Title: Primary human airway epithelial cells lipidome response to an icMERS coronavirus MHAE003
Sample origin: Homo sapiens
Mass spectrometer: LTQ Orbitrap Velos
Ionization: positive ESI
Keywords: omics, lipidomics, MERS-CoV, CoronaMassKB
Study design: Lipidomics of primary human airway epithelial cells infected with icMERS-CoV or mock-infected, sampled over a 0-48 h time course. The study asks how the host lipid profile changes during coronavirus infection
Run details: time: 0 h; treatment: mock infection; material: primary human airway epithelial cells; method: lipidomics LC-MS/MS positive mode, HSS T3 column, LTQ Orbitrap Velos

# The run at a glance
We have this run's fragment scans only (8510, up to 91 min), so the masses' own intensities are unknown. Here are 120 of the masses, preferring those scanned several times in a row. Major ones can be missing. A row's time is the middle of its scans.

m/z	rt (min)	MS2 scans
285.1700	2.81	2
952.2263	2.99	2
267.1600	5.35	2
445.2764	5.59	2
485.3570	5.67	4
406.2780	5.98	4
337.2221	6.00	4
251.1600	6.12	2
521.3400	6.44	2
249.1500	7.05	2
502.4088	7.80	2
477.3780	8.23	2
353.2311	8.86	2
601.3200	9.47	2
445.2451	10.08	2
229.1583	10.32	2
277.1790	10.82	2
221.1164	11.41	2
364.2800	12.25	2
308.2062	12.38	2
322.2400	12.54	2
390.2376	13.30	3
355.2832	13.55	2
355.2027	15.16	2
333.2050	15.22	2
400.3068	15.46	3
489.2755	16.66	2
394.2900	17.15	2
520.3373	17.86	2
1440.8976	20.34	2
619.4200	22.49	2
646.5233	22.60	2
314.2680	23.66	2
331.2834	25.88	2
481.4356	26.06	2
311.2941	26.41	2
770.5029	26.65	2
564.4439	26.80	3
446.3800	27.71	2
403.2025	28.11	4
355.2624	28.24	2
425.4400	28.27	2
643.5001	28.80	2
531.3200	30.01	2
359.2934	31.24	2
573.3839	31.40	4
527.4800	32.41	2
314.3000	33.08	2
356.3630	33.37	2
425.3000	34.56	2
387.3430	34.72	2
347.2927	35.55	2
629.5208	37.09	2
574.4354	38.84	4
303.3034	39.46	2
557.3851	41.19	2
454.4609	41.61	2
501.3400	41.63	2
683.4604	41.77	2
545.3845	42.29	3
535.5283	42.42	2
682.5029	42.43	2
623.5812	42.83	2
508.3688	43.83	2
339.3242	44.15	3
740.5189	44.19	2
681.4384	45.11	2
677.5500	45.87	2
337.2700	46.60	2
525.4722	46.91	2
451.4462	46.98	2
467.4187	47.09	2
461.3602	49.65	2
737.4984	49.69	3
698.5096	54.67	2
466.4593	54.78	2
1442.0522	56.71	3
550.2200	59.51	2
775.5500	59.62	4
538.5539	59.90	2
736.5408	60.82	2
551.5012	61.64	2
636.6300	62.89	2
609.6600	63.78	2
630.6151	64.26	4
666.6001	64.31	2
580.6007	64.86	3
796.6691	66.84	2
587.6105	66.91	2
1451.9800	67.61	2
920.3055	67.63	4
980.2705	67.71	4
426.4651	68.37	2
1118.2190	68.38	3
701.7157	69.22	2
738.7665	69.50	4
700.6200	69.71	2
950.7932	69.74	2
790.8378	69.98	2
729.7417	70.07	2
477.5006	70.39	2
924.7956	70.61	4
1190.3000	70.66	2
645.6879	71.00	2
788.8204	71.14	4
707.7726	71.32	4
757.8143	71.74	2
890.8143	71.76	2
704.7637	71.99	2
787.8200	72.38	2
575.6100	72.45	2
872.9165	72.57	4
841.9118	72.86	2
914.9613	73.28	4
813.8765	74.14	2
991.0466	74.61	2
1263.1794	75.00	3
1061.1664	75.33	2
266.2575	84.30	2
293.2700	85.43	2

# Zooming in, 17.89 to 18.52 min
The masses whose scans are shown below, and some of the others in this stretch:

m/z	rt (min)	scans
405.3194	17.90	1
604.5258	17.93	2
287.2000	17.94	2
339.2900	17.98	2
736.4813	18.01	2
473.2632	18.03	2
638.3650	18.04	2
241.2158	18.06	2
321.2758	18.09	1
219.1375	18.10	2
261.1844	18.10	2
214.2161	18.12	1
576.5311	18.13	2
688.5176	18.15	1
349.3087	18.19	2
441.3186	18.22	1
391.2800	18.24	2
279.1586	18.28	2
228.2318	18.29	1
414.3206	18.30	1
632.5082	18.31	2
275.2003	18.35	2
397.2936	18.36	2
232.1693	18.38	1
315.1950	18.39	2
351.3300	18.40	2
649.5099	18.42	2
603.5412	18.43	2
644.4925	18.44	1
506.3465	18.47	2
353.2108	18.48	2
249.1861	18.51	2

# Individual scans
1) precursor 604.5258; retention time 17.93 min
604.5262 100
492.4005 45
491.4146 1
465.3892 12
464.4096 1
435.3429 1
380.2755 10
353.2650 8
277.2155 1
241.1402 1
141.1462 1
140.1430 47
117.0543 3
Fragments with one fitting formula: 140.1430 C9H18N+, 117.0543 C5H9O3+. Formula: undetermined. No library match.

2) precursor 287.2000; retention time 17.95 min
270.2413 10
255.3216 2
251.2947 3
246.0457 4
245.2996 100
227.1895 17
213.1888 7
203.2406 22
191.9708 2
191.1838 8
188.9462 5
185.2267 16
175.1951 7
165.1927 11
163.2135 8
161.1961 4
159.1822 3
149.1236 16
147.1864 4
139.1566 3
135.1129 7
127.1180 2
Composition C19H27O2+; not identified further. This scan alone may not settle the call. Some main peaks are unassigned, so the spectrum may be mixed.

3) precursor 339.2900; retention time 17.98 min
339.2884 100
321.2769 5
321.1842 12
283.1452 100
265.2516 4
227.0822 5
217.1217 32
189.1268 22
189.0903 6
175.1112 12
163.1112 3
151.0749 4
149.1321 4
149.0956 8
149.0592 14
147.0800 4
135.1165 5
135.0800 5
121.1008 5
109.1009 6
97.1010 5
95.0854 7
Tentative composition C21H39O3+. Possibly formed in the source.

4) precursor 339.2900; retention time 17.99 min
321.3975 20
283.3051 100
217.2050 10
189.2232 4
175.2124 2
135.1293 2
Tentative composition C21H39O3+. This scan alone may not settle the call. Some main peaks are unassigned, so the spectrum may be mixed.

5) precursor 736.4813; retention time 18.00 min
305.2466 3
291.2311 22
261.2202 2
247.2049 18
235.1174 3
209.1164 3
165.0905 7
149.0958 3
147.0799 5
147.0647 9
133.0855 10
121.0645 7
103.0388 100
Fragments with one fitting formula: 103.0388 C4H7O3+. Ranked ion formulas (unconfirmed): C37H70NO13+, score 0.17. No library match.

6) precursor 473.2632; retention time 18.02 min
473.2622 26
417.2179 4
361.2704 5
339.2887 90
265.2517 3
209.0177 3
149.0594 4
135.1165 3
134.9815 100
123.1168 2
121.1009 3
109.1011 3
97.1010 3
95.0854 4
[M+Na]+ of C22H43O7P; a weak lead is CCCCCCCCC=CCCCCCCCC(=O)OC(CO)COP(=O)(O)OC or something close to it. Likely class: Glycerophospholipids.
Peak assignments: 134.9815 CH5NaO4P+; 339.2887 C21H39O3+; 361.2704 C21H38NaO3+; 473.2622 C22H43NaO7P+ precursor

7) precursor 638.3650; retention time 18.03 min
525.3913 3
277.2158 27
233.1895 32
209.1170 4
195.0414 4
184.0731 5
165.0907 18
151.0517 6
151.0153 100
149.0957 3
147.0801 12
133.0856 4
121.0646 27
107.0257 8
Ranked ion formulas (unconfirmed): C30H57NO11P+, score 0.21. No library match.

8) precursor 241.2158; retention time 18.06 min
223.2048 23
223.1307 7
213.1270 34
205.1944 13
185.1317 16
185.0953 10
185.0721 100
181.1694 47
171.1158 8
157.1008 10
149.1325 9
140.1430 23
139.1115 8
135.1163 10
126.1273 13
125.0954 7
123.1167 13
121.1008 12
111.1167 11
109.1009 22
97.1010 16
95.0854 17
C15H29O2+; most likely C15H28O2 as [M+H]+. No structure assigned.

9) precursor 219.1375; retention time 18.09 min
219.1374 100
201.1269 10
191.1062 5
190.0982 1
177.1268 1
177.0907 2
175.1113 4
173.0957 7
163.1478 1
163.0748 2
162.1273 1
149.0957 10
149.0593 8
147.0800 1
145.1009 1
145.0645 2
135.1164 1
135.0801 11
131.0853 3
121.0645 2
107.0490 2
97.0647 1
C14H19O2+; most likely C14H18O2 as [M+H]+. No structure assigned.
Peak assignments: 97.0647 C6H9O+; 107.0490 C7H7O+; 121.0645 C8H9O+ (loss of C6H10O); 131.0853 C10H11+ (loss of C4H8O2); 135.0801 C9H11O+ (loss of C5H8O); 135.1164 C10H15+ (loss of C4H4O2); 145.0645 C10H9O+ (loss of C4H10O); 145.1009 C11H13+ (loss of C3H6O2); 147.0800 C10H11O+ (loss of C4H8O); 149.0593 C9H9O2+ (loss of C5H10); 149.0957 C10H13O+ (loss of C4H6O); 163.0748 C10H11O2+ (loss of C4H8); 163.1478 C12H19+ (loss of C2O2); 173.0957 C12H13O+ (loss of C2H6O); 175.1113 C12H15O+ (loss of C2H4O); 177.0907 C11H13O2+ (loss of C3H6); 177.1268 C12H17O+ (loss of C2H2O); 191.1062 C12H15O2+ (loss of C2H4); 201.1269 C14H17O+ (loss of H2O); 219.1374 C14H19O2+ precursor

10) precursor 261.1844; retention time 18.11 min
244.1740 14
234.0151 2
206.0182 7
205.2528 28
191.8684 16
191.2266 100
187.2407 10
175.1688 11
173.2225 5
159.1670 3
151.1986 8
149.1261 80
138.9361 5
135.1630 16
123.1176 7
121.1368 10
Composition C17H25O2+; not identified further. This scan alone may not settle the call. Some main peaks are unassigned, so the spectrum may be mixed.

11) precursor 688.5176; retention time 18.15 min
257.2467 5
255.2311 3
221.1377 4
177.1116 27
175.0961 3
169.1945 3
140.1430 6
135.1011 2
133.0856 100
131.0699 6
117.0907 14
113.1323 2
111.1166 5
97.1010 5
Composition C34H74NO12+; not identified further. Likely class: Organooxygen compounds.
Peak assignments: 97.1010 C7H13+; 111.1166 C8H15+; 117.0907 C6H13O2+; 131.0699 C6H11O3+; 133.0856 C6H13O3+; 177.1116 C8H17O4+; 257.2467 C16H33O2+

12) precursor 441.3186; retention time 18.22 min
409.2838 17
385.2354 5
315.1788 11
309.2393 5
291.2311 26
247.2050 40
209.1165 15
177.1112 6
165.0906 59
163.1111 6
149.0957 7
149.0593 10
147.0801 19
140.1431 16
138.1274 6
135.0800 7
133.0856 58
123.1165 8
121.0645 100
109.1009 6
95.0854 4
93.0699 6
[M+H]+ of C25H44O6; a weak lead is CCCCCCCCCc1ccc(OCCOCCOCCOCCOCCO)cc1 or something close to it. Likely class: Phenol ethers.
Peak assignments: 93.0699 C7H9+; 95.0854 C7H11+; 109.1009 C8H13+; 121.0645 C8H9O+; 123.1165 C9H15+; 135.0800 C9H11O+; 147.0801 C10H11O+; 149.0593 C9H9O2+; 149.0957 C10H13O+; 163.1111 C11H15O+; 165.0906 C10H13O2+; 209.1165 C12H17O3+; 247.2050 C17H27O+; 291.2311 C19H31O2+; 315.1788 C16H27O6+
Structure candidates for C25H44O6 [M+H]+, most likely first: CCCCCCCCCc1ccc(OCCOCCOCCOCCOCCO)cc1 (0.21); CCCCCCC(C)(C)c1ccc(OCCOCCOCCOCCOCCO)cc1 (0.09); CCC(C)CCC(CC)c1ccc(OCCOCCOCCOCCOCCO)cc1 (0.04); not listed (0.66)

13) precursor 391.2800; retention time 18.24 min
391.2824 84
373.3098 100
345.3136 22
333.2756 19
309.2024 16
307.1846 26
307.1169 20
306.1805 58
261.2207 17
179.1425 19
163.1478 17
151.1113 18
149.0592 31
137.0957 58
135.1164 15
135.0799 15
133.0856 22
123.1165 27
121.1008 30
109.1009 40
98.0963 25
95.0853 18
C22H40NaO4+; most likely C22H40O4 as [M+Na]+. No structure assigned.
Peak assignments: 95.0853 C7H11+; 109.1009 C8H13+; 121.1008 C9H13+; 123.1165 C9H15+; 135.0799 C9H11O+; 135.1164 C10H15+; 137.0957 C9H13O+; 149.0592 C9H9O2+; 151.1113 C10H15O+; 163.1478 C12H19+; 179.1425 C12H19O+; 261.2207 C18H29O+; 309.2024 C16H30NaO4+ (loss of C6H10); 333.2756 C20H38NaO2+ (loss of C2H2O2); 391.2824 C22H40NaO4+ precursor

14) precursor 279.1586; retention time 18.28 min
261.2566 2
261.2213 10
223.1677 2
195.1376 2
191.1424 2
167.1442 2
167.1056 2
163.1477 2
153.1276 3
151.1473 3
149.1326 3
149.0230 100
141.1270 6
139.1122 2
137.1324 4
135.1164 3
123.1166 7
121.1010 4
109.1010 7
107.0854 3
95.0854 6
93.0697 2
C16H23O4+; most likely C16H22O4 as [M+H]+. No structure assigned. Likely class: Benzene and substituted derivatives.
Peak assignments: 95.0854 C7H11+; 109.1010 C8H13+; 123.1166 C9H15+; 137.1324 C10H17+; 141.1270 C9H17O+; 149.0230 C8H5O3+
Structure candidates for C16H22O4 [M+H]+, most likely first: Dibutyl phthalate, CCCCOC(=O)c1ccccc1C(=O)OCCCC (0.20); Diisobutyl phthalate, CC(C)COC(=O)c1ccccc1C(=O)OCC(C)C (0.11); MEHP, CCCCC(CC)COC(=O)c1ccccc1C(=O)O (0.06); Octyl hydrogen phthalate, CCCCCCCCOC(=O)c1ccccc1C(=O)O (0.04); not listed (0.59)

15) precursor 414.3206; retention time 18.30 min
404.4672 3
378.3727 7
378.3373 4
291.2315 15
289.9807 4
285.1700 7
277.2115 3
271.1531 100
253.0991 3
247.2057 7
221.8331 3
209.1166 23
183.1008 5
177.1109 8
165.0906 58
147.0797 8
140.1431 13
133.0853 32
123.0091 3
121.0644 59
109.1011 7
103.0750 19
C23H44NO5+; most likely C23H40O5 as [M+NH4]+. No structure assigned.
Peak assignments: 103.0750 C5H11O2+; 109.1011 C8H13+; 121.0644 C8H9O+; 147.0797 C10H11O+; 165.0906 C10H13O2+; 183.1008 C10H15O3+; 209.1166 C12H17O3+; 271.1531 C14H23O5+; 285.1700 C15H25O5+
Structure candidates for C23H40O5 [M+NH4]+, most likely first: CCCCCCC(C)(C)c1ccc(OCCOCCOCCOCCO)cc1 (0.19); not listed (0.81)

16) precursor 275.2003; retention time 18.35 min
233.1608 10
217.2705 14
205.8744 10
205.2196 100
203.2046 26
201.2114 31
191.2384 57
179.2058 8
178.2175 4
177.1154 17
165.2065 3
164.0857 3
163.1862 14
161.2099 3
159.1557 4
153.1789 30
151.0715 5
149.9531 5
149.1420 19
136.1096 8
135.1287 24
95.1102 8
Composition C18H27O2+; not identified further. This scan alone may not settle the call. Some main peaks are unassigned, so the spectrum may be mixed.

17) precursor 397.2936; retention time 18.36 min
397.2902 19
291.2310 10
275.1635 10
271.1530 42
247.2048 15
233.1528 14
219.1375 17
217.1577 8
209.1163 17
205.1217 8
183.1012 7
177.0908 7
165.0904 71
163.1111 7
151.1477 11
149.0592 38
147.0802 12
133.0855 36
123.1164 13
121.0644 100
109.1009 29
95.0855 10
[M+H]+ of C23H40O5; a weak lead is nonoxynol 4, CCCCCCCCCc1ccc(OCCOCCOCCOCCO)cc1 or something close to it.
Peak assignments: 95.0855 C7H11+; 109.1009 C8H13+; 121.0644 C8H9O+; 123.1164 C9H15+; 147.0802 C10H11O+; 149.0592 C9H9O2+; 151.1477 C11H19+; 163.1111 C11H15O+; 165.0904 C10H13O2+; 177.0908 C11H13O2+; 183.1012 C10H15O3+; 205.1217 C13H17O2+; 209.1163 C12H17O3+; 217.1577 C15H21O+; 247.2048 C17H27O+; 271.1530 C14H23O5+; 291.2310 C19H31O2+; 397.2902 C23H41O5+ precursor
Structure candidates for C23H40O5 [M+H]+, most likely first: nonoxynol 4, CCCCCCCCCc1ccc(OCCOCCOCCOCCO)cc1 (0.08); CCCCCCC(C)(C)c1ccc(OCCOCCOCCOCCO)cc1 (0.06); not listed (0.86)

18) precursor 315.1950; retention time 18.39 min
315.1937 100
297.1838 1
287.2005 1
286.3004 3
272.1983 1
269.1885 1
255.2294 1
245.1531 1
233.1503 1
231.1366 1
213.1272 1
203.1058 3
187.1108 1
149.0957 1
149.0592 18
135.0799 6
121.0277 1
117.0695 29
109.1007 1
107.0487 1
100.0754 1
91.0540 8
Composition C20H27O3+; not identified further.
Peak assignments: 91.0540 C7H7+; 109.1007 C8H13+; 117.0695 C9H9+; 135.0799 C9H11O+; 149.0592 C9H9O2+; 203.1058 C13H15O2+; 287.2005 C19H27O2+ (loss of CO); 297.1838 C20H25O2+ (loss of H2O); 315.1937 C20H27O3+ precursor

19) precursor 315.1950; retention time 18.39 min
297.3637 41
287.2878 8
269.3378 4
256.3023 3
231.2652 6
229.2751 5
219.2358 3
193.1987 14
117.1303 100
Composition C20H27O3+; not identified further. This scan alone may not settle the call. Some main peaks are unassigned, so the spectrum may be mixed.

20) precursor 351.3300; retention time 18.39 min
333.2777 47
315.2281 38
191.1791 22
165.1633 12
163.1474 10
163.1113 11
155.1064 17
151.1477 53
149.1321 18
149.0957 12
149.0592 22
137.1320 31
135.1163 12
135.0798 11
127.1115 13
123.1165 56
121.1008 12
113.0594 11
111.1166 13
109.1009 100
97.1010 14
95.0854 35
Fragments with one fitting formula: 151.1477 C11H19+, 149.1321 C11H17+, 137.1320 C10H17+, 135.1163 C10H15+, 123.1165 C9H15+, 121.1008 C9H13+, 111.1166 C8H15+, 109.1009 C8H13+, 97.1010 C7H13+, 95.0854 C7H11+. Formula: undetermined. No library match.

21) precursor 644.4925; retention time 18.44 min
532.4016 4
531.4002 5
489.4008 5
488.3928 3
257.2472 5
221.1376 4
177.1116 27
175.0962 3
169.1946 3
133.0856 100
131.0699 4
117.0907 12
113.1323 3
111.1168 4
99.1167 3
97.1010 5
[M+NH4]+ of C32H66O11; a weak lead is CCCCCCCCCCCCOCCOCCOCCOCCOCCOCCOCCOCCOCCOCCO or something close to it. Likely class: Organooxygen compounds.
Peak assignments: 97.1010 C7H13+; 111.1168 C8H15+; 117.0907 C6H13O2+; 131.0699 C6H11O3+; 133.0856 C6H13O3+; 177.1116 C8H17O4+; 221.1376 C10H21O5+; 257.2472 C16H33O2+

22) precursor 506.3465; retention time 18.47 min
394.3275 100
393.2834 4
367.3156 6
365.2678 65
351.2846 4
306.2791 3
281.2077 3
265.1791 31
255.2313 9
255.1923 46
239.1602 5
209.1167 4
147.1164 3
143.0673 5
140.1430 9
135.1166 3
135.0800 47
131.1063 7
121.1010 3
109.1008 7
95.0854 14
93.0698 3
Fragments with one fitting formula: 140.1430 C9H18N+, 109.1008 C8H13+, 95.0854 C7H11+. Formula: undetermined. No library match.

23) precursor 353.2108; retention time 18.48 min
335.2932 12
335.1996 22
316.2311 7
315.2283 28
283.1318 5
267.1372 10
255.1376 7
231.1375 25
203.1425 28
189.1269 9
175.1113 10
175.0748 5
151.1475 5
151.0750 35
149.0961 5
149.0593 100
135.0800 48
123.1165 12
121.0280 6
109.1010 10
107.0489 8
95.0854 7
Mass differences fit H2O to 335.1996. Ranked ion formulas (unconfirmed): C23H29O3+, score 0.89. Under C23H29O3+: peaks explained: 335.1996 C23H27O2+, 283.1318 C18H19O3+, 267.1372 C18H19O2+, 255.1376 C17H19O2+, 231.1375 C15H19O2+, 203.1425 C14H19O+, 189.1269 C13H17O+, 175.1113 C12H15O+, 175.0748 C11H11O2+, 151.1475 C11H19+, 151.0750 C9H11O2+, 149.0961 C10H13O+, 149.0593 C9H9O2+, 135.0800 C9H11O+, 123.1165 C9H15+, 121.0280 C7H5O2+, 109.1010 C8H13+, 107.0489 C7H7O+, 95.0854 C7H11+. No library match.

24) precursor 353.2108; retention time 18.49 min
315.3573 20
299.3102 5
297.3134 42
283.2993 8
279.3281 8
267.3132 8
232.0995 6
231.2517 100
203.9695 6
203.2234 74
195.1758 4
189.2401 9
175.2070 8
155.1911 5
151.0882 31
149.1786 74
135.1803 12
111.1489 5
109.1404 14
Composition C23H29O3+; not identified further. This scan alone may not settle the call. Some main peaks are unassigned, so the spectrum may be mixed.

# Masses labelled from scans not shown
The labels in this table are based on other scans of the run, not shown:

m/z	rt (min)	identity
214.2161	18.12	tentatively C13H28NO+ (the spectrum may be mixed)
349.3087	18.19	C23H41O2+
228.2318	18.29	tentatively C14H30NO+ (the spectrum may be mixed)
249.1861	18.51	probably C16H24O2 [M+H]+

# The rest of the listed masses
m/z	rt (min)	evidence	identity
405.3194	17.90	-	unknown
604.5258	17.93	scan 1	unknown
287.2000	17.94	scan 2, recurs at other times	probably C19H27O2+ (the spectrum may be mixed) (perhaps background, or a peak's tail)
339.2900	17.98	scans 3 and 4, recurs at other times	tentatively C21H39O3+ (perhaps background, or a peak's tail)
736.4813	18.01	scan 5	unknown
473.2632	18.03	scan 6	tentatively CCCCCCCCC=CCCCCCCCC(=O)OC(CO)COP(=O)(O)OC or an isomer, C22H43O7P [M+Na]+
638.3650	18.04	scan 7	unknown
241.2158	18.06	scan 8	probably C15H28O2 [M+H]+
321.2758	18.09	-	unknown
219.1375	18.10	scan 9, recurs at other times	probably C14H18O2 [M+H]+ (perhaps background, or a peak's tail)
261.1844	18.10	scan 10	probably C17H25O2+ (the spectrum may be mixed)
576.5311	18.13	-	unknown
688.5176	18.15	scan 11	C34H74NO12+
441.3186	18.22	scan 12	tentatively CCCCCCCCCc1ccc(OCCOCCOCCOCCOCCO)cc1 or an isomer, C25H44O6 [M+H]+, usually a lab contaminant
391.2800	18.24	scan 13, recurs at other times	probably C22H40O4 [M+Na]+ (perhaps background, or a peak's tail)
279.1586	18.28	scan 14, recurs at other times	probably C16H22O4 [M+H]+ (perhaps background, or a peak's tail)
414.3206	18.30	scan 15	probably C23H40O5 [M+NH4]+
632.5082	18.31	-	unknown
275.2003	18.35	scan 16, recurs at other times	probably C18H27O2+ (the spectrum may be mixed) (perhaps background, or a peak's tail)
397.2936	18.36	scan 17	tentatively nonoxynol 4 or an isomer, C23H40O5 [M+H]+, usually a lab contaminant
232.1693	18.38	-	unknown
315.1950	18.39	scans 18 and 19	C20H27O3+
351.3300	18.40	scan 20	unknown
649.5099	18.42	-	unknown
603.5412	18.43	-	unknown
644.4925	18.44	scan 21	tentatively CCCCCCCCCCCCOCCOCCOCCOCCOCCOCCOCCOCCOCCOCCO or an isomer, C32H66O11 [M+NH4]+, usually a lab contaminant
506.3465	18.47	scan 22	unknown
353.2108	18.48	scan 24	probably C23H29O3+ (the spectrum may be mixed)